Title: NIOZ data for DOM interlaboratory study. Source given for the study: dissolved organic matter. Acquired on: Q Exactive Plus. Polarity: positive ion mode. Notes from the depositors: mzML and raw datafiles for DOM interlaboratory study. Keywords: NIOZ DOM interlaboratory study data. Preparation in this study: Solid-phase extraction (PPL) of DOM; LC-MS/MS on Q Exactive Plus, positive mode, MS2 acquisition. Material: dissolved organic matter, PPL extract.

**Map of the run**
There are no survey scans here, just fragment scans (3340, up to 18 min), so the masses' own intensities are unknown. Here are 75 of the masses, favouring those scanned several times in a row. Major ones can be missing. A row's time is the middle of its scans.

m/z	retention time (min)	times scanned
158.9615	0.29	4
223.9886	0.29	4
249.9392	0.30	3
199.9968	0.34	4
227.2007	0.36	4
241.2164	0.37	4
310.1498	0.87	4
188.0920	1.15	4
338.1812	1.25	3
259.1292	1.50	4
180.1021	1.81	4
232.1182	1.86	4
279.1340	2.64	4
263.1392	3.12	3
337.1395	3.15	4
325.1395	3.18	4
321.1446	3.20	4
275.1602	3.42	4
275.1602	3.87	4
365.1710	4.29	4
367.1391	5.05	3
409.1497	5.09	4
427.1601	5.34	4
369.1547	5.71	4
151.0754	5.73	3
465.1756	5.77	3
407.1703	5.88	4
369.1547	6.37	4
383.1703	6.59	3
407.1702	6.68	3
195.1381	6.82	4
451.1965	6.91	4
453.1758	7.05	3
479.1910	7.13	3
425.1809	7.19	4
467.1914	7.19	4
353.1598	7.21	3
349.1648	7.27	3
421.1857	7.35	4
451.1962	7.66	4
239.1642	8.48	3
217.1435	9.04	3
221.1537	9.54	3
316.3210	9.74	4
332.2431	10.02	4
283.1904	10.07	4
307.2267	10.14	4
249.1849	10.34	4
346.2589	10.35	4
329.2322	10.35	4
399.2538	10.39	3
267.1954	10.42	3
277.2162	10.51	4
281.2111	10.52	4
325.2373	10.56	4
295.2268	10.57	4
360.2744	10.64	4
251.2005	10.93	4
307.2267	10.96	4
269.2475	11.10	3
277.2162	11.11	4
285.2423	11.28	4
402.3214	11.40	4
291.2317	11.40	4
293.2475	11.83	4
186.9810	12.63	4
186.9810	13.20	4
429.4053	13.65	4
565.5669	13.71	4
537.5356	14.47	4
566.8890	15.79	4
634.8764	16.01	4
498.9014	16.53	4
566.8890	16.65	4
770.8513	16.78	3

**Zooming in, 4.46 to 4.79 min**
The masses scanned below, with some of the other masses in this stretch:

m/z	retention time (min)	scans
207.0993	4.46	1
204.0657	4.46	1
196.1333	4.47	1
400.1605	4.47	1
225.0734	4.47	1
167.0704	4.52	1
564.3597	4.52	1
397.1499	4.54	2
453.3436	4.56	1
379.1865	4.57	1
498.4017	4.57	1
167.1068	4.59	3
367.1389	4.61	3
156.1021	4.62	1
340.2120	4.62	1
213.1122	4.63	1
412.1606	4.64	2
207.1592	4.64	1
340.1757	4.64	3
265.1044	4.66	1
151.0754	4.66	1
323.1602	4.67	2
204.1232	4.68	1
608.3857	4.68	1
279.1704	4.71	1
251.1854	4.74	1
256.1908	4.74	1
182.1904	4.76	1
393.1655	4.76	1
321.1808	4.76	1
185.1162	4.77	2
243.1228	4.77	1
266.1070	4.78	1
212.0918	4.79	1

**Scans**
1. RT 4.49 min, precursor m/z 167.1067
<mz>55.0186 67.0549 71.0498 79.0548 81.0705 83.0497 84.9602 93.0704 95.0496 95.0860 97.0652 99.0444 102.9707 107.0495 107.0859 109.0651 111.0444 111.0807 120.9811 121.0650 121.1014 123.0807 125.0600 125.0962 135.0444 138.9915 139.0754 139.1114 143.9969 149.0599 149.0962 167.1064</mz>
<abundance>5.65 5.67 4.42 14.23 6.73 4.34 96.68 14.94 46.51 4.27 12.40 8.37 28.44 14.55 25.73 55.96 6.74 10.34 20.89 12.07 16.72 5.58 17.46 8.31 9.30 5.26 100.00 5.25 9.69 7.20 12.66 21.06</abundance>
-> Likely formula C10H14O2 ([M+H]+, ion C10H15O2+).
Peak formulas, by exact mass: 55.0186: C3H3O+; 67.0549: C5H7+; 71.0498: C4H7O+ loss of C6H8O; 79.0548: C6H7+ loss of C4H8O2; 81.0705: C6H9+ loss of C4H6O2; 83.0497: C5H7O+ loss of C5H8O; 93.0704: C7H9+ loss of C3H6O2; 95.0496: C6H7O+ loss of C4H8O; 95.0860: C7H11+ loss of C3H4O2; 97.0652: C6H9O+ loss of C4H6O; 99.0444: C5H7O2+ loss of C5H8; 107.0495: C7H7O+ loss of C3H8O; 107.0859: C8H11+ loss of C2H4O2; 109.0651: C7H9O+ loss of C3H6O; 111.0444: C6H7O2+ loss of C4H8; 111.0807: C7H11O+ loss of C3H4O; 121.0650: C8H9O+ loss of C2H6O; 121.1014: C9H13+ loss of CH2O2; 123.0807: C8H11O+ loss of C2H4O; 125.0600: C7H9O2+ loss of C3H6; 125.0962: C8H13O+ loss of C2H2O; 139.0754: C8H11O2+ loss of C2H4; 139.1114: C9H15O+ loss of CO; 149.0962: C10H13O+ loss of H2O; 167.1064: C10H15O2+ (precursor)

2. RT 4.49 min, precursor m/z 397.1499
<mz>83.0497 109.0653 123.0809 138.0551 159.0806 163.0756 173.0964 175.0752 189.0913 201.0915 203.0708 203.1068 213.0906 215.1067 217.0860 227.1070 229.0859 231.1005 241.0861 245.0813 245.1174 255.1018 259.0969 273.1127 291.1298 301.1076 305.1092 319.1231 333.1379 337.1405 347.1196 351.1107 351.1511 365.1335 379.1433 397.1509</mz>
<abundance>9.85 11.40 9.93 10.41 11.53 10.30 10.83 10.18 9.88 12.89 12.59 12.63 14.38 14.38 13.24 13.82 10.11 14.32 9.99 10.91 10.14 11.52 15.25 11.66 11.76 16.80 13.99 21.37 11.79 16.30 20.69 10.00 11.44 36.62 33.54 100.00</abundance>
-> Likely formula C19H24O9 ([M+H]+, ion C19H25O9+).
Peak formulas, by exact mass: 83.0497: C5H7O+; 109.0653: C7H9O+; 123.0809: C8H11O+; 159.0806: C11H11O+; 163.0756: C10H11O2+; 173.0964: C12H13O+; 175.0752: C11H11O2+; 189.0913: C12H13O2+; 201.0915: C13H13O2+; 203.0708: C12H11O3+; 203.1068: C13H15O2+; 215.1067: C14H15O2+; 217.0860: C13H13O3+; 227.1070: C15H15O2+; 229.0859: C14H13O3+; 245.0813: C14H13O4+; 245.1174: C15H17O3+; 255.1018: C16H15O3+; 259.0969: C15H15O4+; 273.1127: C16H17O4+; 301.1076: C17H17O5+; 397.1509: C19H25O9+ (precursor)

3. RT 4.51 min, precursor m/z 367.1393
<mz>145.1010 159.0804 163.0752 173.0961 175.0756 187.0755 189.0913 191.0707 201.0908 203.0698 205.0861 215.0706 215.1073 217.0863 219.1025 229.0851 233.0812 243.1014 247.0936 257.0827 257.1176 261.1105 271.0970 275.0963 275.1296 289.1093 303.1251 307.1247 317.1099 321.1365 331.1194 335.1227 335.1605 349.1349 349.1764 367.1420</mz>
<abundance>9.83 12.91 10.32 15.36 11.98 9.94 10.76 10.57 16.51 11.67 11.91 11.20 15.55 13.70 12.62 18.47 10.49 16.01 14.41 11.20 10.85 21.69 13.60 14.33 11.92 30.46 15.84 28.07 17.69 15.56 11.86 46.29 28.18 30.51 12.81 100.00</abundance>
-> The ion is C18H23O8+. Possibly formed in the source.

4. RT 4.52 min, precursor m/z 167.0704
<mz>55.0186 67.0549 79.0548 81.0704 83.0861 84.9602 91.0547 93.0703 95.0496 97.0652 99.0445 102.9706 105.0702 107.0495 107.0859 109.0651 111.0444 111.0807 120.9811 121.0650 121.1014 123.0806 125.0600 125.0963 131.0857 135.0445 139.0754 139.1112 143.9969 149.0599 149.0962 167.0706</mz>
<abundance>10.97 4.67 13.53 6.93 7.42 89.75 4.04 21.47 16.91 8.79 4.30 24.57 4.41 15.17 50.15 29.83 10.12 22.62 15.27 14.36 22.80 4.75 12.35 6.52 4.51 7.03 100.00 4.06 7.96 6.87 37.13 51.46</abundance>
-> Likely formula C9H10O3 ([M+H]+, ion C9H11O3+).
Peak formulas, by exact mass: 55.0186: C3H3O+; 67.0549: C5H7+; 79.0548: C6H7+ loss of C3H4O3; 81.0704: C6H9+ loss of C3H2O3; 83.0861: C6H11+ loss of C3O3; 91.0547: C7H7+ loss of C2H4O3; 93.0703: C7H9+ loss of C2H2O3; 95.0496: C6H7O+ loss of C3H4O2; 97.0652: C6H9O+ loss of C3H2O2; 99.0445: C5H7O2+ loss of C4H4O; 105.0702: C8H9+ loss of CH2O3; 107.0495: C7H7O+ loss of C2H4O2; 109.0651: C7H9O+ loss of C2H2O2; 111.0444: C6H7O2+ loss of C3H4O; 111.0807: C7H11O+ loss of C2O2; 121.0650: C8H9O+ loss of CH2O2; 123.0806: C8H11O+ loss of CO2; 125.0600: C7H9O2+ loss of C2H2O; 135.0445: C8H7O2+ loss of CH4O; 139.0754: C8H11O2+ loss of CO; 149.0599: C9H9O2+ loss of H2O; 167.0706: C9H11O3+ (precursor)

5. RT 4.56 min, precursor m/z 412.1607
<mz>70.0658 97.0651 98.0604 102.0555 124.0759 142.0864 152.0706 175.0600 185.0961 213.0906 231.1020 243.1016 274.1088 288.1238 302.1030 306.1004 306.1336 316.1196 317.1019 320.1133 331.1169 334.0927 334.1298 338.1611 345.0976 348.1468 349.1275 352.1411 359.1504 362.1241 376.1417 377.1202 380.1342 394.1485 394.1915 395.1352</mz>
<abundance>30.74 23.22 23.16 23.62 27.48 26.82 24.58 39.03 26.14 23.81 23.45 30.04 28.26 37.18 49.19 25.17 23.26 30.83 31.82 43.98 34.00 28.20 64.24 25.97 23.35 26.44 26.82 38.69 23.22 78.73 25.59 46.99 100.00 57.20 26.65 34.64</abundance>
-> Tentative composition C19H26NO9+.
Peak formulas, by exact mass: 97.0651: C6H9O+; 152.0706: C8H10NO2+; 175.0600: C7H11O5+; 185.0961: C13H13O+; 231.1020: C14H15O3+; 243.1016: C15H15O3+; 274.1088: C15H16NO4+; 288.1238: C16H18NO4+; 302.1030: C16H16NO5+; 306.1336: C16H20NO5+; 316.1196: C17H18NO5+; 317.1019: C17H17O6+; 320.1133: C16H18NO6+ loss of C3H8O3; 334.0927: C16H16NO7+; 334.1298: C17H20NO6+ loss of C2H6O3; 338.1611: C17H24NO6+ loss of C2H2O3; 345.0976: C18H17O7+; 352.1411: C17H22NO7+ loss of C2H4O2; 362.1241: C18H20NO7+; 380.1342: C18H22NO8+ loss of CH4O; 395.1352: C19H23O9+ loss of NH3

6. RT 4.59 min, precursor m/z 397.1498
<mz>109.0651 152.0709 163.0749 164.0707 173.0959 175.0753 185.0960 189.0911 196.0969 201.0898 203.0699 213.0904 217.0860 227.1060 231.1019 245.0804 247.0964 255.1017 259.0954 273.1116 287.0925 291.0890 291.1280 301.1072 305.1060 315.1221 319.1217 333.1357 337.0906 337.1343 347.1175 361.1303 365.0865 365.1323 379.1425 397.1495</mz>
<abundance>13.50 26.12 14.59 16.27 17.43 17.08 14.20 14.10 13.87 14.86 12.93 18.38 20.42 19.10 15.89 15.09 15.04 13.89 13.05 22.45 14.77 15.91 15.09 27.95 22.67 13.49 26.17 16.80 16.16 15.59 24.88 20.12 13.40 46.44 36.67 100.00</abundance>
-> The ion is C19H25O9+. A better scan would help confirm this.

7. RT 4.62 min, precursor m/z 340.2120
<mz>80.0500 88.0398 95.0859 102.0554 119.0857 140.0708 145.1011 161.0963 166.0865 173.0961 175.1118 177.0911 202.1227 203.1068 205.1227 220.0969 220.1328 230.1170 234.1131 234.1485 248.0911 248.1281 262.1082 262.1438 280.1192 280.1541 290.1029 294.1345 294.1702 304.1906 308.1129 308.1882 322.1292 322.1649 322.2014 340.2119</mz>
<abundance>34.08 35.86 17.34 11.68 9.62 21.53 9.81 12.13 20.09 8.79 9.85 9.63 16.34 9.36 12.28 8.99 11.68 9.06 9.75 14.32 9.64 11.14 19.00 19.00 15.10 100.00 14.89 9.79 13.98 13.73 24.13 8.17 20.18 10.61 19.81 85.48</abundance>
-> Likely formula C18H29NO5 ([M+H]+, ion C18H30NO5+).

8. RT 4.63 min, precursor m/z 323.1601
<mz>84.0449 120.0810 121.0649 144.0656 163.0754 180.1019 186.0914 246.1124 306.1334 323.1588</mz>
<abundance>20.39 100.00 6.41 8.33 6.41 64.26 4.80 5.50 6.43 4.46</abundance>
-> Level 3: related to the [M+H]+ ion of 3-amino-4-((1-methoxy-1-oxo-3-phenylpropan-2-yl)amino)-2-oxobutanoic acid pentanoyl chloride, CCCCC(=O)NC(CNC(Cc1ccccc1)C(=O)OC)C(=O)C(=O)O, with -C3H4O (-56.0262 Da). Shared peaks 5, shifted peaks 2. Likely C16H22N2O5, observed as [M+H]+. The scaffold is a hypothesis.
Peak formulas, by exact mass: 120.0810: C8H10N+; 121.0649: C8H9O+; 144.0656: C6H10NO3+; 163.0754: C10H11O2+; 180.1019: C10H14NO2+; 323.1588: C16H23N2O5+ (precursor)

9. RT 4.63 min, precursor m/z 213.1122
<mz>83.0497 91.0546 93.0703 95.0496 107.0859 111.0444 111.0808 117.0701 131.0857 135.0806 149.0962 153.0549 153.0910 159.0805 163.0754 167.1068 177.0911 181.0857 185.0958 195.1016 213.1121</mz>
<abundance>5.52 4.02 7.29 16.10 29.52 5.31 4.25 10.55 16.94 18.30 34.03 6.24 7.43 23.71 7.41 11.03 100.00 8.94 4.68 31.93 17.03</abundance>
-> Likely formula C11H16O4 ([M+H]+, ion C11H17O4+).
Peak formulas, by exact mass: 83.0497: C5H7O+; 91.0546: C7H7+; 93.0703: C7H9+; 95.0496: C6H7O+; 107.0859: C8H11+; 111.0444: C6H7O2+; 111.0808: C7H11O+; 117.0701: C9H9+; 131.0857: C10H11+; 135.0806: C9H11O+ loss of C2H6O3; 149.0962: C10H13O+ loss of CH2O2 + H2O; 153.0549: C8H9O3+ loss of C3H8O; 153.0910: C9H13O2+ loss of C2H4O2; 159.0805: C11H11O+ loss of 3 H2O; 163.0754: C10H11O2+; 167.1068: C10H15O2+ loss of CH2O2; 177.0911: C11H13O2+ loss of 2 H2O; 181.0857: C10H13O3+ loss of CH4O; 195.1016: C11H15O3+ loss of H2O; 213.1121: C11H17O4+ (precursor)

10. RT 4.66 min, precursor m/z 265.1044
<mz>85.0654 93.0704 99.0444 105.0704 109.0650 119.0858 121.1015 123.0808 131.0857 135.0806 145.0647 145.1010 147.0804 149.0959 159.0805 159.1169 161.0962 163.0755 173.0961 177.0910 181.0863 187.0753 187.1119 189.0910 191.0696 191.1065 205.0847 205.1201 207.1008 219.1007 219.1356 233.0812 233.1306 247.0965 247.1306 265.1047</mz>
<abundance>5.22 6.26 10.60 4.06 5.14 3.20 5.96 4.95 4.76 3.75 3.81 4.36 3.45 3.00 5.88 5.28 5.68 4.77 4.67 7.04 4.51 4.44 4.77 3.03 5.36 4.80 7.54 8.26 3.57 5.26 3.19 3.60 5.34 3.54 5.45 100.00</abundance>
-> Likely formula C12H18O5 ([M+Na]+, ion C12H18NaO5+).
Peak formulas, by exact mass: 85.0654: C5H9O+; 93.0704: C7H9+; 99.0444: C5H7O2+; 105.0704: C8H9+; 109.0650: C7H9O+; 119.0858: C9H11+; 121.1015: C9H13+; 123.0808: C8H11O+; 131.0857: C10H11+; 135.0806: C9H11O+; 145.0647: C10H9O+; 145.1010: C11H13+; 147.0804: C10H11O+; 149.0959: C10H13O+; 159.0805: C11H11O+; 161.0962: C11H13O+; 163.0755: C10H11O2+; 173.0961: C12H13O+; 177.0910: C11H13O2+; 181.0863: C10H13O3+ loss of C2H5NaO2; 187.0753: C12H11O2+; 189.0910: C12H13O2+; 191.1065: C12H15O2+; 205.0847: C10H14NaO3+ loss of C2H4O2; 219.1007: C11H16NaO3+ loss of CH2O2; 265.1047: C12H18NaO5+ (precursor)

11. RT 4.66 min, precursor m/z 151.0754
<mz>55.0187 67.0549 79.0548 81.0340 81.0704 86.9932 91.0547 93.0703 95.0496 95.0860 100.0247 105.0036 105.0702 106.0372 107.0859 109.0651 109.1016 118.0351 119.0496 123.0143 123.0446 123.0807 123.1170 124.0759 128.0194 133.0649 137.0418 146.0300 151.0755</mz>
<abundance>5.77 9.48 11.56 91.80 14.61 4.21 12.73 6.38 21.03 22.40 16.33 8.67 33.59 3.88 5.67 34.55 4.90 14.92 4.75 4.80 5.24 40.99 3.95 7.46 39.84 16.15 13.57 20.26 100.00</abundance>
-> The ion is C9H11O2+.
Peak formulas, by exact mass: 55.0187: C3H3O+ loss of C6H8O; 67.0549: C5H7+ loss of C4H4O2; 79.0548: C6H7+ loss of C3H4O2; 81.0340: C5H5O+ loss of C4H6O; 81.0704: C6H9+ loss of C3H2O2; 91.0547: C7H7+ loss of C2H4O2; 93.0703: C7H9+ loss of C2H2O2; 95.0496: C6H7O+ loss of C3H4O; 95.0860: C7H11+ loss of C2O2; 105.0702: C8H9+ loss of CH2O2; 107.0859: C8H11+ loss of CO2; 109.0651: C7H9O+ loss of C2H2O; 119.0496: C8H7O+ loss of CH4O; 123.0446: C7H7O2+ loss of C2H4; 123.0807: C8H11O+ loss of CO; 133.0649: C9H9O+ loss of H2O; 151.0755: C9H11O2+ (precursor)

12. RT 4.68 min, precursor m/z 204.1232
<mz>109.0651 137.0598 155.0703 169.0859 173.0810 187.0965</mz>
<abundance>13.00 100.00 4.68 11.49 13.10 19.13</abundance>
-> The ion is C9H18NO4+.
Peak formulas, by exact mass: 109.0651: C7H9O+; 137.0598: C8H9O2+; 155.0703: C8H11O3+; 169.0859: C9H13O3+ loss of H2O + NH3; 173.0810: C8H13O4+ loss of CH5N; 187.0965: C9H15O4+ loss of NH3

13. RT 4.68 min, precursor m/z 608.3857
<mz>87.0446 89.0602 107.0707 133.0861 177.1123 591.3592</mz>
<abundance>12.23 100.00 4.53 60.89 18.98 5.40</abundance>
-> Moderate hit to HO-PEG13-OH, C(COCCO)OCCOCCOCCOCCOCCOCCOCCOCCOCCOCCOCCO; C26H54O14 as [M+NH4]+. The formula is firmer than the structure.
Peak formulas, by exact mass: 87.0446: C4H7O2+; 89.0602: C4H9O2+; 133.0861: C6H13O3+; 177.1123: C8H17O4+

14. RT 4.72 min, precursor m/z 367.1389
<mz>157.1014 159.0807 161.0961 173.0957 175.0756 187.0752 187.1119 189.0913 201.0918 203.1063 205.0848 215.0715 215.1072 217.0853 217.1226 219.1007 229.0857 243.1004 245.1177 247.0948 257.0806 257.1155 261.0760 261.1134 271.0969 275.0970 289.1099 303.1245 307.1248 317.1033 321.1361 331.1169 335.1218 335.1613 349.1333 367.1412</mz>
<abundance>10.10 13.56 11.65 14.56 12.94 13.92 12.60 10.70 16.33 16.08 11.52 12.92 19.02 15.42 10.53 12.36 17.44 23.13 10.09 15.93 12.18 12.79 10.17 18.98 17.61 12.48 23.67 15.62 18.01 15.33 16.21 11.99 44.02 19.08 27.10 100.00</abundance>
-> Likely formula C18H22O8 ([M+H]+, ion C18H23O8+). A better scan would help confirm this.
Peak formulas, by exact mass: 157.1014: C12H13+; 159.0807: C11H11O+; 161.0961: C11H13O+; 173.0957: C12H13O+; 175.0756: C11H11O2+; 187.0752: C12H11O2+; 187.1119: C13H15O+; 189.0913: C12H13O2+; 201.0918: C13H13O2+; 203.1063: C13H15O2+; 215.0715: C13H11O3+; 215.1072: C14H15O2+; 217.1226: C14H17O2+; 229.0857: C14H13O3+; 245.1177: C15H17O3+; 261.0760: C14H13O5+; 261.1134: C15H17O4+; 271.0969: C16H15O4+; 303.1245: C17H19O5+ loss of CH2O2 + H2O; 317.1033: C17H17O6+; 367.1412: C18H23O8+ (precursor)

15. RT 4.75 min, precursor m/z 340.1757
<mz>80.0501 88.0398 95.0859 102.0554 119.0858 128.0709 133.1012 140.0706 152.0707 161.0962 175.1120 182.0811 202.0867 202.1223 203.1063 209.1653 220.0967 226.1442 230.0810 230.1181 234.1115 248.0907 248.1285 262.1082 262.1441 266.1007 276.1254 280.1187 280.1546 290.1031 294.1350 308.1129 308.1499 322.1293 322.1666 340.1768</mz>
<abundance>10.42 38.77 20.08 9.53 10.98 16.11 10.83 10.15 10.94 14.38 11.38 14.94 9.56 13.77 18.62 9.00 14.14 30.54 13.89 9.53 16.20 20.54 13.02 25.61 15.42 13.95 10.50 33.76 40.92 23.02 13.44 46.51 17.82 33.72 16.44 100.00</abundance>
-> The ion is C17H26NO6+.
Peak formulas, by exact mass: 80.0501: C5H6N+; 88.0398: C3H6NO2+; 95.0859: C7H11+; 102.0554: C4H8NO2+; 119.0858: C9H11+; 128.0709: C6H10NO2+; 133.1012: C10H13+; 140.0706: C7H10NO2+; 152.0707: C8H10NO2+; 161.0962: C11H13O+; 175.1120: C12H15O+; 182.0811: C9H12NO3+; 202.1223: C13H16NO+; 203.1063: C13H15O2+; 220.0967: C12H14NO3+; 226.1442: C12H20NO3+; 230.1181: C14H16NO2+; 248.1285: C14H18NO3+ loss of C3H8O3; 262.1082: C14H16NO4+; 262.1441: C15H20NO3+ loss of C2H6O3; 280.1187: C14H18NO5+ loss of C3H8O; 280.1546: C15H22NO4+ loss of C2H4O2; 294.1350: C15H20NO5+ loss of C2H6O; 308.1499: C16H22NO5+ loss of CH4O; 322.1666: C17H24NO5+ loss of H2O; 340.1768: C17H26NO6+ (precursor)

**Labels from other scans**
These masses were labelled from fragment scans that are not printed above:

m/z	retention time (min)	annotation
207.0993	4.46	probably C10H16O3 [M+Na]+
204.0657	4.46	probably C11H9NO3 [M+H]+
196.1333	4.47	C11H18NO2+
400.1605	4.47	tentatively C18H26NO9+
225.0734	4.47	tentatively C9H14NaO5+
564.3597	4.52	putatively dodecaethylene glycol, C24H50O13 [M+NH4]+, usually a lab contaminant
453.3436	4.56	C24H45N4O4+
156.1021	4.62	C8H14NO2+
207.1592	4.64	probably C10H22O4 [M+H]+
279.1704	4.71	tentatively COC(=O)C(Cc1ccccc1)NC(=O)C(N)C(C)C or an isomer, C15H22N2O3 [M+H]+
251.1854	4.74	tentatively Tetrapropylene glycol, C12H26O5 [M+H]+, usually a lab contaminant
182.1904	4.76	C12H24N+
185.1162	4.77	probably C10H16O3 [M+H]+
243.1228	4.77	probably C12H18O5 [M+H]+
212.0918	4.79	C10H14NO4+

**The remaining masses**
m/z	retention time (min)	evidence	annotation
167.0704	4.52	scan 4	probably C9H10O3 [M+H]+
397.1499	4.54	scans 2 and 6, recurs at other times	probably C19H24O9 [M+H]+ (perhaps background, or a peak's tail)
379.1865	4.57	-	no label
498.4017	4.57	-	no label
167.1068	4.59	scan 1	probably C10H14O2 [M+H]+
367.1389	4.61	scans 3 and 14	probably C18H22O8 [M+H]+
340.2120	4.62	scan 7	probably C18H29NO5 [M+H]+
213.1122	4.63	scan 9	probably C11H16O4 [M+H]+
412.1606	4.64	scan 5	tentatively C19H26NO9+
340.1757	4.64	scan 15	C17H26NO6+
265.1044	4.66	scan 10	probably C12H18O5 [M+Na]+
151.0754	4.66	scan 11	C9H11O2+
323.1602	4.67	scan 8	probably C16H22N2O5 [M+H]+
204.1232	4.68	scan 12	C9H18NO4+
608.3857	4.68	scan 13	tentatively HO-PEG13-OH or an isomer, C26H54O14 [M+NH4]+, usually a lab contaminant
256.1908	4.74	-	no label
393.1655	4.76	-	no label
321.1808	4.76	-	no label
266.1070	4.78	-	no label